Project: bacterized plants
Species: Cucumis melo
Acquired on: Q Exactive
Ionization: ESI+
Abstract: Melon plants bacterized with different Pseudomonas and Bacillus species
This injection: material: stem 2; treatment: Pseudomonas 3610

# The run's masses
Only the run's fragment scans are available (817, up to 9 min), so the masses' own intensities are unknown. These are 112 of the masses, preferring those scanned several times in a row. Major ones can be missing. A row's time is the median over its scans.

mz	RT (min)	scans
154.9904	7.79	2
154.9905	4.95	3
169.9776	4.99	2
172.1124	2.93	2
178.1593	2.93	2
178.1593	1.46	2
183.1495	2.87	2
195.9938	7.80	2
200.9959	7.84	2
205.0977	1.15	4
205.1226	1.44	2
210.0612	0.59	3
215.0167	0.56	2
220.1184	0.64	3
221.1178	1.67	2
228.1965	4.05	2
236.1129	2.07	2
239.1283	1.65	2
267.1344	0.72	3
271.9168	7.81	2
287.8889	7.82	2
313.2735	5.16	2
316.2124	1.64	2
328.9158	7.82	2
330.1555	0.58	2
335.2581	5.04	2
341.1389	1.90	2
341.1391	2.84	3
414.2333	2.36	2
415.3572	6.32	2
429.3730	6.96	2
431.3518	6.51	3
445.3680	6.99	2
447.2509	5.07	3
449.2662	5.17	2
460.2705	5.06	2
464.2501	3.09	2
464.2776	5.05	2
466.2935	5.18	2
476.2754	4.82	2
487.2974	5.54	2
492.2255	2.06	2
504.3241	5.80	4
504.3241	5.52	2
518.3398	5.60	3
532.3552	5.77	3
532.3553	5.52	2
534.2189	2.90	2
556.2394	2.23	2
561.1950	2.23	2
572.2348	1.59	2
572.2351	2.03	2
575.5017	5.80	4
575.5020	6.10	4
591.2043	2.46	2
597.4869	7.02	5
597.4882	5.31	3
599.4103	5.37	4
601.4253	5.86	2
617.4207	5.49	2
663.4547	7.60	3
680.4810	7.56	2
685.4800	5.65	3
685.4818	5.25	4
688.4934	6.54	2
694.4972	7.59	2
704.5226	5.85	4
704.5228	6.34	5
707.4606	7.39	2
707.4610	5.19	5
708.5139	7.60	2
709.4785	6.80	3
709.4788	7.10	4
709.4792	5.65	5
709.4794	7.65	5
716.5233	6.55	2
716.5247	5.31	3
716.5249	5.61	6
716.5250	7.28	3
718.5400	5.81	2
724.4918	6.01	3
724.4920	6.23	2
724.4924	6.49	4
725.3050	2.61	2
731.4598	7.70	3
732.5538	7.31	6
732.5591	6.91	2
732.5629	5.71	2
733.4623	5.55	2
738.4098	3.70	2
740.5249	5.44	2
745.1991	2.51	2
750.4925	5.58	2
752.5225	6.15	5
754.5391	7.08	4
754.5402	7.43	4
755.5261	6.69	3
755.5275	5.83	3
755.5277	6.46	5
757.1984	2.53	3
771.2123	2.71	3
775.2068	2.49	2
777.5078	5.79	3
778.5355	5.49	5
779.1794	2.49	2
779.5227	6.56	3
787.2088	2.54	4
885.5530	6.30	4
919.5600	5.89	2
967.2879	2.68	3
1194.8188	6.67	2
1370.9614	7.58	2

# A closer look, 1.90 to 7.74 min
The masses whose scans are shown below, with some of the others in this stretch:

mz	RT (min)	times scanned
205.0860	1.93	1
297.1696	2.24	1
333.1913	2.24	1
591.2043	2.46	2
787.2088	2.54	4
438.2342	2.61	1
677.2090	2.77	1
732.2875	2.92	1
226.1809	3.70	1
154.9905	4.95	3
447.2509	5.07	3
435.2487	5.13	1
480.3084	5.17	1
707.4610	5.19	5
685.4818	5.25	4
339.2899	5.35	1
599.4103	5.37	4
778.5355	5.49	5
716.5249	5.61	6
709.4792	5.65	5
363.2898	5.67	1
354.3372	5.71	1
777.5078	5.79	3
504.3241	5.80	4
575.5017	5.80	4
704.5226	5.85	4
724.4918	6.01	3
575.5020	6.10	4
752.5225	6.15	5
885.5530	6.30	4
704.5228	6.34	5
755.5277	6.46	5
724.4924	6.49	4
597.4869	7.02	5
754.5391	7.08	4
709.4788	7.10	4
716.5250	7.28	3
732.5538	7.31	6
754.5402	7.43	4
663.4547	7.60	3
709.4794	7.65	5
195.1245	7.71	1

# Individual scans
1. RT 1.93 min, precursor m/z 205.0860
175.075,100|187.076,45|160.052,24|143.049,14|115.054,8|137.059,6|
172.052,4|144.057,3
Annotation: Composition C12H13O3+; not identified further.

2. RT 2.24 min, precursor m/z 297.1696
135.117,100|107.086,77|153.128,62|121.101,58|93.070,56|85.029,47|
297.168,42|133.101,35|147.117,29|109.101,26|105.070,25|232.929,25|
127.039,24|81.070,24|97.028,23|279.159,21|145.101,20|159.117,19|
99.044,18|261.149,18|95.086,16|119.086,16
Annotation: Composition C16H25O5+; not identified further.

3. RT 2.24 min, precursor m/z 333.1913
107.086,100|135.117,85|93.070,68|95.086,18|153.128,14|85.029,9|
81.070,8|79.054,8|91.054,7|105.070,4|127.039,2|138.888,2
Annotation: C16H29O7+; most likely C16H28O7 as [M+H]+. No structure assigned.

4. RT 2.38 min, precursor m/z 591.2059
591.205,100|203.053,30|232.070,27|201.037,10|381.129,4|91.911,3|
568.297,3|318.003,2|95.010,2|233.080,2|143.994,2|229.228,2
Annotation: C27H36NaO13+; most likely C27H36O13 as [M+Na]+. No structure assigned.
Structure candidates for C27H36O13 [M+Na]+, most likely first:
  Guaiacylglycerol beta-sinapyl ether 7-O-glucoside, COc1cc(C(OC2OC(CO)C(O)C(O)C2O)C(CO)Oc2c(OC)cc(C=CCO)cc2OC)ccc1O 46%
  COc1cc(C=CCO)ccc1OC(CO)C(OC1OC(CO)C(O)C(O)C1O)c1cc(OC)c(O)c(OC)c1 13%
  Citrusin B, COc1cc(C(O)C(CO)Oc2c(OC)cc(C=CCO)cc2OC)ccc1OC1OC(CO)C(O)C(O)C1O 6%
  none of these 35%

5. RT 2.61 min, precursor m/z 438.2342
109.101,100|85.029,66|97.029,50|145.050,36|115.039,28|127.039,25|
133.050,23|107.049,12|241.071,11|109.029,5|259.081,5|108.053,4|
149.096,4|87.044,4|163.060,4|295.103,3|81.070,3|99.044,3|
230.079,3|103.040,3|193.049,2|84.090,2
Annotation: C19H36NO10+; most likely C19H32O10 as [M+NH4]+. No structure assigned.
Structure candidates for C19H32O10 [M+NH4]+, most likely first:
  C=CC(CCC=CC)OC1OC(COC2OCC(O)C(O)C2O)C(O)C(O)C1O (in silico) 13%
  none of these 87%

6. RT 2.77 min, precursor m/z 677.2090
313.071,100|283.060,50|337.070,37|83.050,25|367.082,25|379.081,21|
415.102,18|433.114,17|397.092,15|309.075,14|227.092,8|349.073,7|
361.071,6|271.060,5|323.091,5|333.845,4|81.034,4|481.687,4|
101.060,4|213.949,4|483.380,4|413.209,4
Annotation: C32H37O16+; most likely C32H36O16 as [M+H]+. No structure assigned.

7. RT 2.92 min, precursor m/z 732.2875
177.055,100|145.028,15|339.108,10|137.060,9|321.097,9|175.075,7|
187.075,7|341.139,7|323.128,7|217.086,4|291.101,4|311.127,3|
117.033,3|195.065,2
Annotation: C36H46NO15+; most likely C36H42O15 as [M+NH4]+. No structure assigned.

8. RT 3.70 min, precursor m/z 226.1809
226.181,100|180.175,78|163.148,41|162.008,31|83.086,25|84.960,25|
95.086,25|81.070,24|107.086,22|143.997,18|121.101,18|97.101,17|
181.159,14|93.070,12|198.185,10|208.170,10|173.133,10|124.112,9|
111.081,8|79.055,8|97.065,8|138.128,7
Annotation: Composition C13H24NO2+; not identified further.
Structure candidates, most likely first:
  13-amino-13-oxotridecanoic acid, NC(=O)CCCCCCCCCCCC(=O)O as [M+H-H2O]+ (in silico) 7%
  12-cyanododecanoic acid, N#CCCCCCCCCCCCC(=O)O as [M+H]+ 4%
  none of these 89%

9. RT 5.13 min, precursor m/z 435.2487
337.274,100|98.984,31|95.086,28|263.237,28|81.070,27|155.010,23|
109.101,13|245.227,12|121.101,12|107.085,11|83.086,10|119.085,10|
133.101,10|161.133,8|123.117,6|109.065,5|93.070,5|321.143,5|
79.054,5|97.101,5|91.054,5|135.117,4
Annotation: C21H40O7P+; most likely C21H39O7P as [M+H]+. No structure assigned.

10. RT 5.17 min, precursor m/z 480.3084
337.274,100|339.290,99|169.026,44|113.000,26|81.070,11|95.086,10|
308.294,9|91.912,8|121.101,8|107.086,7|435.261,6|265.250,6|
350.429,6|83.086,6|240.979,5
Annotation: Composition C23H47NO7P+; not identified further.

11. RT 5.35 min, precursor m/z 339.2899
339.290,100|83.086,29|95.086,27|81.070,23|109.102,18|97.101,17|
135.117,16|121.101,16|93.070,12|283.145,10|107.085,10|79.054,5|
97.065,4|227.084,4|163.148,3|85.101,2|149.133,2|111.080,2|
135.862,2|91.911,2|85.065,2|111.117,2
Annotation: C21H39O3+; most likely C21H40O4 as [M+H-H2O]+. No structure assigned.

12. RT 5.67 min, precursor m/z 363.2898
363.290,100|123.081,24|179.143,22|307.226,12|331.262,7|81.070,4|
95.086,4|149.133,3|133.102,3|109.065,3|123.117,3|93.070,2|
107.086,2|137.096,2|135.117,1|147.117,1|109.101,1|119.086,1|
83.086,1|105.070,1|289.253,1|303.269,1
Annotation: Composition C23H39O3+; not identified further.

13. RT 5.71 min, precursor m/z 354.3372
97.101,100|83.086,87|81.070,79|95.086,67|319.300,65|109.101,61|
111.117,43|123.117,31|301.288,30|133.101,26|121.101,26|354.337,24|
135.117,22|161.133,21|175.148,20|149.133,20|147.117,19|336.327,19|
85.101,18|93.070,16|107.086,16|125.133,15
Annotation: Composition C22H44NO2+; not identified further.

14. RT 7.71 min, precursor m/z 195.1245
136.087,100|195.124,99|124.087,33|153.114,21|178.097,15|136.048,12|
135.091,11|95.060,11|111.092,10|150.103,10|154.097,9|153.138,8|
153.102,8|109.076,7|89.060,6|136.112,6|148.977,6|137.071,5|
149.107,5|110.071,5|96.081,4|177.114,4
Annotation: Composition C9H15N4O+; not identified further. Another ion of the same compound would help confirm this.

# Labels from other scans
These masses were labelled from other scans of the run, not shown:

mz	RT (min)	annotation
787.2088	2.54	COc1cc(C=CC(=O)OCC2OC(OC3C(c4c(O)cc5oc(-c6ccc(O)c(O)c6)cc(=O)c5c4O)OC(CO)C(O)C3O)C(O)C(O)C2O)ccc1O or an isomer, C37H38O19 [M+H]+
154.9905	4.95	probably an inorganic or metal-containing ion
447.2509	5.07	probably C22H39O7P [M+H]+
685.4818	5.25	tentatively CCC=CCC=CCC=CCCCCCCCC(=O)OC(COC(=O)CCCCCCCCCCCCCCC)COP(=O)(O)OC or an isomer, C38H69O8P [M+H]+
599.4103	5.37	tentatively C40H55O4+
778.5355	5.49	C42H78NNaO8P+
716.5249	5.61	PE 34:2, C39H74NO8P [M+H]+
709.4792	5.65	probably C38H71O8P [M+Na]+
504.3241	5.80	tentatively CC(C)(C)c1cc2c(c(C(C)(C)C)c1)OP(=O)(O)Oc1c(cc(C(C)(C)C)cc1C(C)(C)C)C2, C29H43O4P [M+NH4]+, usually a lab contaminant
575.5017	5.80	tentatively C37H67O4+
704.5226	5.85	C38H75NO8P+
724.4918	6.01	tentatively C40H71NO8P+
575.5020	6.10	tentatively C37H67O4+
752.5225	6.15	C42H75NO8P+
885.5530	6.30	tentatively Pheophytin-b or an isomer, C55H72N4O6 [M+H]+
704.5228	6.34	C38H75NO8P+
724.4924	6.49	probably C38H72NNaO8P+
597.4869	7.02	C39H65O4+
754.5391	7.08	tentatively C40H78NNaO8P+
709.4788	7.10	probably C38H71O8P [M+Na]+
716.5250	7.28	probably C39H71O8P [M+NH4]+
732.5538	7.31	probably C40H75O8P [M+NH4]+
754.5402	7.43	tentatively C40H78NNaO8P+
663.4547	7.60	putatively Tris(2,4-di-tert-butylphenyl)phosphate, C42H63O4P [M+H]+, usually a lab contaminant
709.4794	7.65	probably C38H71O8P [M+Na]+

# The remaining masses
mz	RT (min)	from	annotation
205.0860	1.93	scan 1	C12H13O3+
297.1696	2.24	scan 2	C16H25O5+
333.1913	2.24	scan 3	probably C16H28O7 [M+H]+
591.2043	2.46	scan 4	probably C27H36O13 [M+Na]+
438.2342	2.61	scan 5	probably C19H32O10 [M+NH4]+
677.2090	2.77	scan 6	probably C32H36O16 [M+H]+
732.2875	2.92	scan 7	probably C36H42O15 [M+NH4]+
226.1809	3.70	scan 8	C13H24NO2+
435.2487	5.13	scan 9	probably C21H39O7P [M+H]+
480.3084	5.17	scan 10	C23H47NO7P+
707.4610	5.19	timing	probably [M+Na]+ of the molecule that gives 685.4818 (C38H69O8P)
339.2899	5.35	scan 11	probably C21H40O4 [M+H-H2O]+
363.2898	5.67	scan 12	C23H39O3+
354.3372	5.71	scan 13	C22H44NO2+
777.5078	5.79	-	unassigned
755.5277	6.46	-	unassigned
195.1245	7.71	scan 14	probably C9H15N4O+

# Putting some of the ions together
- At 5.25 min, 2 masses probably come from one molecule, tentatively CCC=CCC=CCC=CCCCCCCCC(=O)OC(COC(=O)CCCCCCCCCCCCCCC)COP(=O)(O)OC or an isomer (C38H69O8P): 685.4818 [M+H]+ and 707.4610 [M+Na]+.